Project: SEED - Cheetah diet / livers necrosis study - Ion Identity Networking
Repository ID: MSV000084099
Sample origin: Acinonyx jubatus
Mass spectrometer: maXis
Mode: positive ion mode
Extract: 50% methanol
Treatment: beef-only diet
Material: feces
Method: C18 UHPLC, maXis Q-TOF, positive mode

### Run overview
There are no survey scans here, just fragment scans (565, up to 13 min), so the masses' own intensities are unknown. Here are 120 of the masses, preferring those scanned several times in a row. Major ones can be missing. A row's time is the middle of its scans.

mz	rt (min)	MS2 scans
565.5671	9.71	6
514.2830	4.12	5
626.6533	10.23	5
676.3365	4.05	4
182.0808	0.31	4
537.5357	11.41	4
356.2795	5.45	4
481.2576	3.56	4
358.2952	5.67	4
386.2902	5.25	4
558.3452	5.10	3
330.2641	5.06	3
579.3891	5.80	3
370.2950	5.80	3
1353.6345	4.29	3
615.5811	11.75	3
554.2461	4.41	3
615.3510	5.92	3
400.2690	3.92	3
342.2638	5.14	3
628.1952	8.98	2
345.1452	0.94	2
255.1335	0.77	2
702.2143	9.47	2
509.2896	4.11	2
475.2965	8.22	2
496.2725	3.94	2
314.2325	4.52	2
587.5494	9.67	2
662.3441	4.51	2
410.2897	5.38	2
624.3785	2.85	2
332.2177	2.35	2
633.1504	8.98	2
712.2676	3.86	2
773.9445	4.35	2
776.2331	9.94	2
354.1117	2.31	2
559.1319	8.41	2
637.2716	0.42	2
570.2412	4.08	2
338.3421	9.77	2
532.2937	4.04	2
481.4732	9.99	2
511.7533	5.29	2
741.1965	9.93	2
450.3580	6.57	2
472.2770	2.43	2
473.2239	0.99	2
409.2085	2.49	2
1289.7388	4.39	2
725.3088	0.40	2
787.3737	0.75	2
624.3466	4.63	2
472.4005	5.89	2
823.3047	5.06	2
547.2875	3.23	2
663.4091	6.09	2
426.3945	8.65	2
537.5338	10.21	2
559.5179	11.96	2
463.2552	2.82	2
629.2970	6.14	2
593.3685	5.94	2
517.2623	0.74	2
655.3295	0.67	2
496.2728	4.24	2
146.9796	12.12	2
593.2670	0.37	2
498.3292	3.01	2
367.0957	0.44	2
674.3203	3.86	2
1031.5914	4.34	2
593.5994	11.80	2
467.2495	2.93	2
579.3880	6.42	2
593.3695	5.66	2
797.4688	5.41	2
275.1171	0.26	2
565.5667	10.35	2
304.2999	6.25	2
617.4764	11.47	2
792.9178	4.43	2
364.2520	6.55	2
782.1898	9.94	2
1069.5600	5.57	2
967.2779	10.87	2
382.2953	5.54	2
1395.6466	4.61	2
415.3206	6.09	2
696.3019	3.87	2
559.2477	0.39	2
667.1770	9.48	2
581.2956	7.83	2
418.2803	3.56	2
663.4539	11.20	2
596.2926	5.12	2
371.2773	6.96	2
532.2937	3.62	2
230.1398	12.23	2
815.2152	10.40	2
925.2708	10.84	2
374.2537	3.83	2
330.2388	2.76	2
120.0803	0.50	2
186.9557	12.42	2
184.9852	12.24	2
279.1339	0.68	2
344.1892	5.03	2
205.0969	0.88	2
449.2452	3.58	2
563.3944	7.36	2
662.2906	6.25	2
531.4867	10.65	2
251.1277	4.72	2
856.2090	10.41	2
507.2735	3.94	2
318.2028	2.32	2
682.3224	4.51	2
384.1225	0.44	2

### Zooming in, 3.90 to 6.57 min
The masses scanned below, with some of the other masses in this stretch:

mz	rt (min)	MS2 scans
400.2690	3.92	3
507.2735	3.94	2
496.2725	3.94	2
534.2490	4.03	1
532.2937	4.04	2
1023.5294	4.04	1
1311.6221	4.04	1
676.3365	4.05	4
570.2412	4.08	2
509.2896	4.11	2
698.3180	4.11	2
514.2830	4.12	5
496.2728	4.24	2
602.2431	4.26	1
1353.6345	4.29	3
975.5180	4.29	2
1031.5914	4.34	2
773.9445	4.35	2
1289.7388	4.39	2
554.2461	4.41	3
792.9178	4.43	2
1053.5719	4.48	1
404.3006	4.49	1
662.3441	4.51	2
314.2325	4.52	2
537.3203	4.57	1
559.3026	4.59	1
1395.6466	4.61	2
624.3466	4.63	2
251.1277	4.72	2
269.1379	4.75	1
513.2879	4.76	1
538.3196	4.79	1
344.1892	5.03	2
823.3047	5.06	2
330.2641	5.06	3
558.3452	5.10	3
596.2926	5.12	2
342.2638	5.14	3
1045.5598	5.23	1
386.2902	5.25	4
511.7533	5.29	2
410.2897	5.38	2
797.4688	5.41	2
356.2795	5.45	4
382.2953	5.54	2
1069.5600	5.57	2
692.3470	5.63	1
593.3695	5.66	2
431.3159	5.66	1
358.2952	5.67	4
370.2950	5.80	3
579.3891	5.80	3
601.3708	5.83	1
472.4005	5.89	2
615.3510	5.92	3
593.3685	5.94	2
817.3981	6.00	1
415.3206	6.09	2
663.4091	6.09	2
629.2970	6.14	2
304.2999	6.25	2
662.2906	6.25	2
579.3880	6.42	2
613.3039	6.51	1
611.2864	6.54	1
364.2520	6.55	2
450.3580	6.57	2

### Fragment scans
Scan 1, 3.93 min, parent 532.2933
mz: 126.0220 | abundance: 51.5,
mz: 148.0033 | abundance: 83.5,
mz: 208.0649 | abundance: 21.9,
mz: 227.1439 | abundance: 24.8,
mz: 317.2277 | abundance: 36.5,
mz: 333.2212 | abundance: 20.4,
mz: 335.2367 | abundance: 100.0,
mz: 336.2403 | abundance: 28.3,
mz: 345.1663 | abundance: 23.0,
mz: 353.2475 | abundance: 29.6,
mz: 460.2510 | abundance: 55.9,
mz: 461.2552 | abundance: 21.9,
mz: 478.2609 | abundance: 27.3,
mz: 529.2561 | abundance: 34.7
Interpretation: Ion formula C26H46NO8S+; adduct and structure open. (p = 0.92)

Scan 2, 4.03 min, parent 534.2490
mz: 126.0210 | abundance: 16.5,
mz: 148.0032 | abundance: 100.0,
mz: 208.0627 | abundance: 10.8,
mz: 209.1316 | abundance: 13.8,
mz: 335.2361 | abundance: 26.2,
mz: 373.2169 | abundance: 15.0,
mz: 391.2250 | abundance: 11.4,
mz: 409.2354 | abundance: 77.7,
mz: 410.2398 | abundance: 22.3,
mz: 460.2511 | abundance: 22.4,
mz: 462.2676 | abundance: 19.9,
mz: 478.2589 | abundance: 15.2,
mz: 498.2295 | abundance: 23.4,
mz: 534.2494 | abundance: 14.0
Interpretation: Likely formula C26H41NO7S ([M+Na]+, ion C26H41NNaO7S+). (p = 0.97)

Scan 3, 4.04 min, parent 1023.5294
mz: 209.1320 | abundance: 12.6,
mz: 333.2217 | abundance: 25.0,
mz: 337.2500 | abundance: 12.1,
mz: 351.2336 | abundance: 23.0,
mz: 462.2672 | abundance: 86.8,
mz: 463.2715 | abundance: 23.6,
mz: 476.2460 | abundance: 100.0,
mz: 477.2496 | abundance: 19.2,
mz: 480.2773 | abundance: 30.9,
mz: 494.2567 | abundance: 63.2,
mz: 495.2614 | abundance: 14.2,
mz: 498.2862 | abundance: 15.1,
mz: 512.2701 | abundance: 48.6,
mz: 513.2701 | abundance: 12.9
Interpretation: Elutes with scan 2, and the two masses fit one molecule, C26H41NO7S, as [M+Na]+ there and [2M+H]+ here. The ion is then C52H83N2O14S2+.

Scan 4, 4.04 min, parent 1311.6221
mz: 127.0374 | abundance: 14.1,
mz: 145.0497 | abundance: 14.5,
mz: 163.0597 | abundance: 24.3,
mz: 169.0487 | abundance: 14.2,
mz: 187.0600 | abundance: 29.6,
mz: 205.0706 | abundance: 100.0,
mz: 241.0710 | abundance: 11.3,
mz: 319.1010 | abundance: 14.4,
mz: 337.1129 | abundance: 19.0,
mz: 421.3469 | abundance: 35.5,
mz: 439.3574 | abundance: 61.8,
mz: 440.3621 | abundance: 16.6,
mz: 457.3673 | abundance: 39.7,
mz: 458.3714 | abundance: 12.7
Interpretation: Ion formula C61H99O30+; adduct and structure open. (p = 0.98)

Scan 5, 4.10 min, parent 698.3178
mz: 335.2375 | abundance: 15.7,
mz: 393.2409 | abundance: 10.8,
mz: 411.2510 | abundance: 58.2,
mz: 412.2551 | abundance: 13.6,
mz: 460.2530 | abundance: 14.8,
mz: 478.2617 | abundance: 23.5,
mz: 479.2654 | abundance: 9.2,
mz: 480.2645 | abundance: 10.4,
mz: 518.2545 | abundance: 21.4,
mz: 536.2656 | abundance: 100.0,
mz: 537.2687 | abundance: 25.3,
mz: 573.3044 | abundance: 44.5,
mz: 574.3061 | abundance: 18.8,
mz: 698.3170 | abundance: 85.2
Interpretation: Likely formula C32H53NO12S ([M+Na]+, ion C32H53NNaO12S+). (p = 0.98)

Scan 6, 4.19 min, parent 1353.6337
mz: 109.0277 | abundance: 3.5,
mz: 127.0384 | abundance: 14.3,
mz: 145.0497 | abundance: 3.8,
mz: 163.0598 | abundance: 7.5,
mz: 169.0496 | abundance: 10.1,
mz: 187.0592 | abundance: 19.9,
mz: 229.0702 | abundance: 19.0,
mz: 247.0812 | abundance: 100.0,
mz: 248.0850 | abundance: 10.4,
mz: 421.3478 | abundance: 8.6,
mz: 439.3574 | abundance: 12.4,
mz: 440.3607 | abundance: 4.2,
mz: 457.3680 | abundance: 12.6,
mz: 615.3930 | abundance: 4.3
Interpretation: Ion formula C63H101O31+; adduct and structure open. (p = 0.90) Likely class: Organooxygen compounds.

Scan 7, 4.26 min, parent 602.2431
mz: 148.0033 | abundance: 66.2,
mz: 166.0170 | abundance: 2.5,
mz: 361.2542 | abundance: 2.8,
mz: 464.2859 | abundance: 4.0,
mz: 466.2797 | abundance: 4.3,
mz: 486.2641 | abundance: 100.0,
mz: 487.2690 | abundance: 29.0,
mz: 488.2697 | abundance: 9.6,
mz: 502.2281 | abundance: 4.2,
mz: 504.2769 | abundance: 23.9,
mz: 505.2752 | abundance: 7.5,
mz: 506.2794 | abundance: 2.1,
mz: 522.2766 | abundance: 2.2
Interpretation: [M+Na]+ of C26H45NO9S2; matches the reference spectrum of CC(CCC(=O)NCCS(=O)(=O)O)C1CCC2C3CCC4CC(OS(=O)(=O)O)CCC4(C)C3CC(O)C12C. The isomer CC(CCC(=O)NCCS(=O)(=O)O)C1CCC2C3C(O)CC4CC(OS(=O)(=O)O)CCC4(C)C3CCC12C fits about as well.

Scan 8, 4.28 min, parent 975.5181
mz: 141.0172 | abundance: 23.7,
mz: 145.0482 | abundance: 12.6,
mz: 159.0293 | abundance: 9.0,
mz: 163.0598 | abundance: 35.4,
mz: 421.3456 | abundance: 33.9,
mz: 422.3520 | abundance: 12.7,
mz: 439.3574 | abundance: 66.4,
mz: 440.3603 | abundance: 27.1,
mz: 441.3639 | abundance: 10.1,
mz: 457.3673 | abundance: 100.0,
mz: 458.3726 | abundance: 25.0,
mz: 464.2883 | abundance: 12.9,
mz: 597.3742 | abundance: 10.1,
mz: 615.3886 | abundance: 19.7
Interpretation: Likely formula C48H78O20 ([M+H]+, ion C48H79O20+). (p = 0.94)

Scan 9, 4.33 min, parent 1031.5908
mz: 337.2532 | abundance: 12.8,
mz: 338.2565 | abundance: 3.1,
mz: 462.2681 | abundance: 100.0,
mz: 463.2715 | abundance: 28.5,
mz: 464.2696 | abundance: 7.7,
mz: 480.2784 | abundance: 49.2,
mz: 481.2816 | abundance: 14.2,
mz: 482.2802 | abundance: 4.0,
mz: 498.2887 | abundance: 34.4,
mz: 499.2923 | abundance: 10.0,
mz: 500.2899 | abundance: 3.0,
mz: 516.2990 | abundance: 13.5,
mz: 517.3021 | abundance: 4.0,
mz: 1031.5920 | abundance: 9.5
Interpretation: Ion formula C52H91N2O14S2+; adduct and structure open. (p = 1.00)

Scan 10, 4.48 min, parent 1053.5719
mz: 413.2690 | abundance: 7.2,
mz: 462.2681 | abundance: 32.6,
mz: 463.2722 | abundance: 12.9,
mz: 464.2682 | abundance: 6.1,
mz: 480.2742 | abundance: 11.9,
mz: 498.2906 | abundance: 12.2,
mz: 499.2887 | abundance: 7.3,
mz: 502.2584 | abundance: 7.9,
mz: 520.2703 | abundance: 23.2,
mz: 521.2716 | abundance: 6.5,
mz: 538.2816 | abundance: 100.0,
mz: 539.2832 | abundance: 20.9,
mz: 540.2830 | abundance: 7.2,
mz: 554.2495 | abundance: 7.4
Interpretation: Ion formula C52H90N2NaO14S2+; adduct and structure open. Some main peaks are unassigned, so the spectrum may be mixed.

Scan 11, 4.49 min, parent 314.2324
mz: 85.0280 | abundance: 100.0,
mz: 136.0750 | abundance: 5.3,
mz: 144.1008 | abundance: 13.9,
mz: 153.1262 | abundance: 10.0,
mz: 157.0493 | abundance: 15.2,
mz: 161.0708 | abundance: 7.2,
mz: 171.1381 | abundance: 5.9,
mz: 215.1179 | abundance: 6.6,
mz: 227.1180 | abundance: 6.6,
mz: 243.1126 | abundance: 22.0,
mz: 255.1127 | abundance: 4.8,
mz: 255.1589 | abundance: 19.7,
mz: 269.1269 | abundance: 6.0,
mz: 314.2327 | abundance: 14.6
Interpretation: Level 3: CAR 10:1 | C17H31NO4 | [M+H]+. Double-bond position and branching are not determined.

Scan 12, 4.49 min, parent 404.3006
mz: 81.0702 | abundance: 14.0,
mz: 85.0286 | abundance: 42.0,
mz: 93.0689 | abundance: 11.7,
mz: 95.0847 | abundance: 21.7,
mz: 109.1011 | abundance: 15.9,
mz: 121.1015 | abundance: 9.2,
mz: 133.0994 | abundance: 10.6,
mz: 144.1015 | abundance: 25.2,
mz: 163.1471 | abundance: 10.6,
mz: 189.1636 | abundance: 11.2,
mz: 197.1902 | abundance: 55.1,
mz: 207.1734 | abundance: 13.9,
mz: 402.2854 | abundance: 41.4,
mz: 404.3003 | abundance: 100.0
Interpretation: [M+H]+ of CAR 14:0;O2, C21H41NO6 (rule-based lipid annotation).

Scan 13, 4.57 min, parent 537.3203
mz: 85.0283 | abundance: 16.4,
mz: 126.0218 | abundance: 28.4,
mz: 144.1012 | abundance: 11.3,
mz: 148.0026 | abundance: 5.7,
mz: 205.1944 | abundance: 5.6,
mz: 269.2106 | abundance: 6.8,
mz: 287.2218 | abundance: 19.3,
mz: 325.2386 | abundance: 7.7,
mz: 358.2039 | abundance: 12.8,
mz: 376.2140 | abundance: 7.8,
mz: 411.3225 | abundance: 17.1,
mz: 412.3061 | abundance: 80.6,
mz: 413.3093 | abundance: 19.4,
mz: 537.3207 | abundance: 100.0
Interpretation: Likely formula C25H48N2O8S ([M+H]+, ion C25H49N2O8S+). (p = 0.95).
Candidates for C25H48N2O8S [M+H]+, with the chance of each: C[N+](C)(C)CC(CC(=O)[O-])OC(=O)CCCCCCCCCCCCCCC(=O)NCCS(=O)(=O)O (in silico) (22%); something else (78%)

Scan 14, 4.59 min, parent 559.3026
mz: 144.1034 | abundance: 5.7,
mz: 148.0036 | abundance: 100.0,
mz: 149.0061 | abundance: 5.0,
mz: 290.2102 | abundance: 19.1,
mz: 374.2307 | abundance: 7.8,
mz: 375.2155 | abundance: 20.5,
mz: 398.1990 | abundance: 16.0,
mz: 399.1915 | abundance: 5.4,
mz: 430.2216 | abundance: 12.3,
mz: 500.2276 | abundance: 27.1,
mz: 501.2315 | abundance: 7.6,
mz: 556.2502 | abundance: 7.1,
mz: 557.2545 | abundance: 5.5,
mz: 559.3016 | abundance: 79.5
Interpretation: Elutes with scan 13, and together they fit one molecule, C25H48N2O8S, as [M+H]+ there and [M+Na]+ here. That would make the ion C25H48N2NaO8S+.
Candidates for C25H48N2O8S [M+Na]+, with the chance of each: C[N+](C)(C)CC(CC(=O)[O-])OC(=O)CCCCCCCCCCCCCCC(=O)NCCS(=O)(=O)O (in silico) (22%); something else (78%)

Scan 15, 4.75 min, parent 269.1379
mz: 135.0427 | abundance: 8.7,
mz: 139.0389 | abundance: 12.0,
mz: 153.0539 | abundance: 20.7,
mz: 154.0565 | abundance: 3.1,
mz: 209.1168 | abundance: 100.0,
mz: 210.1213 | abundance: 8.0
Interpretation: Likely formula C14H20O5 ([M+H]+, ion C14H21O5+). (p = 0.96).
Candidates for C14H20O5 [M+H]+, with the chance of each: CCCCCc1oc(CCC(=O)O)c(C(=O)O)c1C (37%); something else (63%)

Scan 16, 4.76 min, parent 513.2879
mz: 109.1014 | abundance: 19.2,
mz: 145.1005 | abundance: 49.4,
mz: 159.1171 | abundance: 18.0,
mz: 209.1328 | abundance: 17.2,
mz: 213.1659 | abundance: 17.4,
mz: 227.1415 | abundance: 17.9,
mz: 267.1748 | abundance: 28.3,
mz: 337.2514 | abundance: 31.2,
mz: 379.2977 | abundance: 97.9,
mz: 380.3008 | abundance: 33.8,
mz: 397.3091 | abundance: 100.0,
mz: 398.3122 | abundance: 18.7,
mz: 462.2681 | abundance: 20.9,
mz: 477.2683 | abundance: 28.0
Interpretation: Low-mass fragments fit 145.1005 C11H13+, 109.1014 C8H13+.

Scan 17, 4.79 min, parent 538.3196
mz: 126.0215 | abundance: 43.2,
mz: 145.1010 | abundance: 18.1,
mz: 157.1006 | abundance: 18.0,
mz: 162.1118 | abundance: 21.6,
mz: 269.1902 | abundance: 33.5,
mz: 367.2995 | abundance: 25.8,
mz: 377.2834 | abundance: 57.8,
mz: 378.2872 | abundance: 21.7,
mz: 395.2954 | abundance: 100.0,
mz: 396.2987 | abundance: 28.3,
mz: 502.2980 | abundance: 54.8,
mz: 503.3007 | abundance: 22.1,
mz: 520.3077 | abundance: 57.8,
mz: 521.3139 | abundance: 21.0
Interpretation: Ion formula C29H48NO6S+; adduct and structure open. (p = 0.91)

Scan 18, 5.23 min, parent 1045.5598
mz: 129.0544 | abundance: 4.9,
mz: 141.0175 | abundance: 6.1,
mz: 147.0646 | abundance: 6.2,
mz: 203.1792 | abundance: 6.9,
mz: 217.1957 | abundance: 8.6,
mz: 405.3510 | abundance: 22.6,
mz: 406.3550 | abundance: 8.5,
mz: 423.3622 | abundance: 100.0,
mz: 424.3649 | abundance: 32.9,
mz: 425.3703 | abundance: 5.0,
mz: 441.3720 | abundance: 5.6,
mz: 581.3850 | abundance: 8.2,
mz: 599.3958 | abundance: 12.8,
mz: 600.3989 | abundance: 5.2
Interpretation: Likely formula C52H84O21 ([M+H]+, ion C52H85O21+). (p = 0.95).
Candidates for C52H84O21 [M+H]+, with the chance of each: CC1OC(OC2C(OC3C(OC4CCC5(C)C(CCC6(C)C5CC=C5C7CC(C)(C)CC(OC8OCC(O)C(O)C8O)C7(C)CCC56C)C4(C)CO)OC(C(=O)O)C(O)C3O)OCC(O)C2O)C(O)C(O)C1O (18%); something else (82%)

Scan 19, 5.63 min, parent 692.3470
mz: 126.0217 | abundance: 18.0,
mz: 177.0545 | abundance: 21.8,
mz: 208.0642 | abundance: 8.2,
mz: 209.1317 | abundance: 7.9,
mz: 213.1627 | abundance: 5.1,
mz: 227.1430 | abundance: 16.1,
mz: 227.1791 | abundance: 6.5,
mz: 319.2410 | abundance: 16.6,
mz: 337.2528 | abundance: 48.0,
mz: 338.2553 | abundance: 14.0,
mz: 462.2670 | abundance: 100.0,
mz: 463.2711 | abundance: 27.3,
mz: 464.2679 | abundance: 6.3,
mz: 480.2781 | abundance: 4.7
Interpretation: Likely formula C36H53NO10S ([M+H]+, ion C36H54NO10S+). (p = 0.92).
Candidates for C36H53NO10S [M+H]+, with the chance of each: COc1cc(C=CC(=O)OC2CCC3(C)C(C2)CC(O)C2C3CC(O)C3(C)C(C(C)CCC(=O)NCCS(=O)(=O)O)CCC23)ccc1O (in silico) (17%); something else (83%)

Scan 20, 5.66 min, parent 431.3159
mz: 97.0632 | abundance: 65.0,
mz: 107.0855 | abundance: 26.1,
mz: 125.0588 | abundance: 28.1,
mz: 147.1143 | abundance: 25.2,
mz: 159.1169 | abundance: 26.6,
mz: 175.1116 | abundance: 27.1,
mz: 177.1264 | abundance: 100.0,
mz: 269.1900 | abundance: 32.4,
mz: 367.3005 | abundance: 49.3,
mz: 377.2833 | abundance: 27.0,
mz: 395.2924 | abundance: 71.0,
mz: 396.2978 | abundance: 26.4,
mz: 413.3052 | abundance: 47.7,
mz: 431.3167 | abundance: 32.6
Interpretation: CC(CCCC(C)C1CCC2C3C(O)CC4=CC(=O)CCC4(C)C3CCC12C)C(=O)O; C27H42O4, [M+H]+. No standard was run. (p = 0.92).
Candidates for C27H42O4 [M+H]+, with the chance of each: CC(CCCC(C)C1CCC2C3C(O)CC4=CC(=O)CCC4(C)C3CCC12C)C(=O)O (92%); something else (8%)

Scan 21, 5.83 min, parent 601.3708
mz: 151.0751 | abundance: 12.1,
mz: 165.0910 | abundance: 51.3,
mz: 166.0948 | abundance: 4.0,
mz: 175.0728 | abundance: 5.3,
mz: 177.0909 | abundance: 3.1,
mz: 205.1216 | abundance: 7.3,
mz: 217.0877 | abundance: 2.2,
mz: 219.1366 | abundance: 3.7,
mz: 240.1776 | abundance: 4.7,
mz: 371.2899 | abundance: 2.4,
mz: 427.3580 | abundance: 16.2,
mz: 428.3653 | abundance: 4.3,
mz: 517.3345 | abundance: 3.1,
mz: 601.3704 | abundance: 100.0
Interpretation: Likely formula C33H54O8 ([M+Na]+, ion C33H54NaO8+). This ion alone may not settle the call. (p = 0.91)

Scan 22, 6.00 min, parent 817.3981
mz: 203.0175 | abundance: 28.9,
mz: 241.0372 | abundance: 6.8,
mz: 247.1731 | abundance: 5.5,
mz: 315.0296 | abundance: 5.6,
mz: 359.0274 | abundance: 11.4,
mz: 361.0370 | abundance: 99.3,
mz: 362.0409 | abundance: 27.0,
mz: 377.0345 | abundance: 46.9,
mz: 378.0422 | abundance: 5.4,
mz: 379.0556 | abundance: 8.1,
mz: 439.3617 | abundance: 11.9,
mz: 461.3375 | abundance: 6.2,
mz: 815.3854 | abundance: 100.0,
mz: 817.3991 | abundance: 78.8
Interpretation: Ion formula C41H62NaO15+; adduct and structure open. (p = 0.94)

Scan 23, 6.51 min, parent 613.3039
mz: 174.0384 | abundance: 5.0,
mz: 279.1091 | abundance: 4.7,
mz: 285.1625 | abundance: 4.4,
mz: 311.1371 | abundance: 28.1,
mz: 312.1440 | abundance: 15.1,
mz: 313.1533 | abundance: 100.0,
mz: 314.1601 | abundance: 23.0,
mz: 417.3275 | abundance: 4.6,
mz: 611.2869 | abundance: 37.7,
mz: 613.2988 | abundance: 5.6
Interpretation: Likely formula C35H40N4O6 ([M+H]+, ion C35H41N4O6+). (p = 0.96).
Candidates for C35H40N4O6 [M+H]+, with the chance of each: C=CC1=C(C)C(=Cc2[nH]c(Cc3[nH]c(C=C4NC(=O)C(C)=C4C=C)c(C)c3CCC(=O)OC)c(CCC(=O)OC)c2C)NC1=O (35%); C=CC1=C(C)C(=O)NC1=Cc1[nH]c(Cc2[nH]c(C=C3NC(=O)C(C)=C3C=C)c(C)c2CCC(=O)OC)c(CCC(=O)OC)c1C (16%); C=CC1=C(C)C(=Cc2[nH]c(Cc3[nH]c(C=C4NC(=O)C(C=C)=C4C)c(C)c3CCC(=O)OC)c(CCC(=O)OC)c2C)NC1=O (8%); C=CC1=C(C)C(=O)NC1=Cc1[nH]c(Cc2[nH]c(C=C3NC(=O)C(C)=C3C=C)c(C)c2CC(C)C(=O)O)c(CC(C)C(=O)O)c1C (7%); C=CC1=C(C)C(=Cc2[nH]c(Cc3[nH]c(C=C4NC(=O)C(C=C)=C4C)c(C)c3C(C)CC(=O)O)c(C(C)CC(=O)O)c2C)NC1=O (5%); something else (29%)

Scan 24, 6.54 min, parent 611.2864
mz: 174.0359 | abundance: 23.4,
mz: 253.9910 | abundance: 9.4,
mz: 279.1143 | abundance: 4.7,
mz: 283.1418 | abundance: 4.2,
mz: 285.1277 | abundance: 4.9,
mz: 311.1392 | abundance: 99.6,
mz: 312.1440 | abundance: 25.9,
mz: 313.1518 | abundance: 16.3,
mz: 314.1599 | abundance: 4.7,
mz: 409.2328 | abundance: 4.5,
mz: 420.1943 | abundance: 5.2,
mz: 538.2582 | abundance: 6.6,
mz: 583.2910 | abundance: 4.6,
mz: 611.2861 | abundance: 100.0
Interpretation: Likely formula C35H38N4O6 ([M+H]+, ion C35H39N4O6+). (p = 0.95) Likely class: Tetrapyrroles and derivatives.

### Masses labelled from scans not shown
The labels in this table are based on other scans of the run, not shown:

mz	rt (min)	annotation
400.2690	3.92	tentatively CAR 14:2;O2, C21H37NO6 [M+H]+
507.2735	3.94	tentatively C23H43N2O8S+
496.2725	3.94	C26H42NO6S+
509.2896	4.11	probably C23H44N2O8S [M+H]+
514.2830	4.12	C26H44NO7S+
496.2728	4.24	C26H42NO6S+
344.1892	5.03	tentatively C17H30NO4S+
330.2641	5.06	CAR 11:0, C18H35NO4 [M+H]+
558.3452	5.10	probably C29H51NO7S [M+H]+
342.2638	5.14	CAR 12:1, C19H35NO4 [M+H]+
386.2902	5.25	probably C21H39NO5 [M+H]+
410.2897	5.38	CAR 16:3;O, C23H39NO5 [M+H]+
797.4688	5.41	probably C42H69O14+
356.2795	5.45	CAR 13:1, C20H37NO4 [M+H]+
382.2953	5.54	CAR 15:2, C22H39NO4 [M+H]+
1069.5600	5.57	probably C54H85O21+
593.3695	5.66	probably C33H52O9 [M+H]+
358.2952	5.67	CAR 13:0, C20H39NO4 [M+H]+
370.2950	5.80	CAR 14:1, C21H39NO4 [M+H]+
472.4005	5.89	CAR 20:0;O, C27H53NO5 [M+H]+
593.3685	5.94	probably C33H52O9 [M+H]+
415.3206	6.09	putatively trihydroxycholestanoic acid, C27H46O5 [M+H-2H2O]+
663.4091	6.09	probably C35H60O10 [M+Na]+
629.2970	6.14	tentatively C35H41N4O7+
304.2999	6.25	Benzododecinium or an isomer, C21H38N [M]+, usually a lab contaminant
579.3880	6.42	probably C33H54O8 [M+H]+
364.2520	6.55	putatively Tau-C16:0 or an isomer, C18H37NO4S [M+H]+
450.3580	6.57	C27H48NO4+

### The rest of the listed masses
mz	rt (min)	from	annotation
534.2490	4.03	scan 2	probably C26H41NO7S [M+Na]+
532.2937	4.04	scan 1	C26H46NO8S+
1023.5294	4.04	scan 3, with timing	probably [2M+H]+ of the molecule that gives 534.2490 (C26H41NO7S)
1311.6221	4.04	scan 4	C61H99O30+
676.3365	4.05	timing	probably [M+H]+ of the molecule that gives 698.3180 (C32H53NO12S)
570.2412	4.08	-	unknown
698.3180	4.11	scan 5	probably C32H53NO12S [M+Na]+
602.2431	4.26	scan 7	putatively CC(CCC(=O)NCCS(=O)(=O)O)C1CCC2C3CCC4CC(OS(=O)(=O)O)CCC4(C)C3CC(O)C12C or an isomer, C26H45NO9S2 [M+Na]+
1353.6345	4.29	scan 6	C63H101O31+
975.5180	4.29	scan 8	probably C48H78O20 [M+H]+
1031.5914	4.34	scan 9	C52H91N2O14S2+
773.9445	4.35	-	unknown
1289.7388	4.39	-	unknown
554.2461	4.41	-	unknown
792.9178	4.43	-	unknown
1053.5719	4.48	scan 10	probably C52H90N2NaO14S2+ (the spectrum may be mixed)
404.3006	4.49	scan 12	CAR 14:0;O2, C21H41NO6 [M+H]+
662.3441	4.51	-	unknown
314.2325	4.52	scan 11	CAR 10:1, C17H31NO4 [M+H]+
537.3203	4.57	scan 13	probably C25H48N2O8S [M+H]+
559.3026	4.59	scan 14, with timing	probably [M+Na]+ of the molecule that gives 537.3203 (C25H48N2O8S)
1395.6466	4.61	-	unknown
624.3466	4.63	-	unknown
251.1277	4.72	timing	probably [M+H-H2O]+ of the molecule that gives 269.1379 (C14H20O5)
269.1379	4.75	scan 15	probably C14H20O5 [M+H]+
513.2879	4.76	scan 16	unknown
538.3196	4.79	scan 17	C29H48NO6S+
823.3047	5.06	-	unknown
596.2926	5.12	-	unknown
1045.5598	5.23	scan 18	probably C52H84O21 [M+H]+
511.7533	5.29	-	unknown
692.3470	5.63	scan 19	probably C36H53NO10S [M+H]+
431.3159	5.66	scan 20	CC(CCCC(C)C1CCC2C3C(O)CC4=CC(=O)CCC4(C)C3CCC12C)C(=O)O, C27H42O4 [M+H]+
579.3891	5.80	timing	probably [M+H]+ of the molecule that gives 601.3708 (C33H54O8)
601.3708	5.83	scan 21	probably C33H54O8 [M+Na]+
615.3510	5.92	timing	probably [M+Na]+ of the molecule that gives 593.3685 (C33H52O9)
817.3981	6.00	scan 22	C41H62NaO15+
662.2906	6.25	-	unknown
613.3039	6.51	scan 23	probably C35H40N4O6 [M+H]+
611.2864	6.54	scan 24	probably C35H38N4O6 [M+H]+

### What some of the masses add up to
- At 4.03 min, 2 masses probably come from one molecule, C26H41NO7S: 534.2490 [M+Na]+ and 1023.5294 [2M+H]+.
- At 4.11 min, 2 masses probably come from one molecule, C32H53NO12S: 698.3180 [M+Na]+ and 676.3365 [M+H]+.
- At 4.57 min, 2 masses probably come from one molecule, C25H48N2O8S: 537.3203 [M+H]+ and 559.3026 [M+Na]+.
- At 4.75 min, 2 masses probably come from one molecule, C14H20O5: 269.1379 [M+H]+ and 251.1277 [M+H-H2O]+.
- At 5.83 min, 2 masses probably come from one molecule, C33H54O8: 601.3708 [M+Na]+ and 579.3891 [M+H]+.
- At 5.94 min, 2 masses probably come from one molecule, C33H52O9: 593.3685 [M+H]+ and 615.3510 [M+Na]+.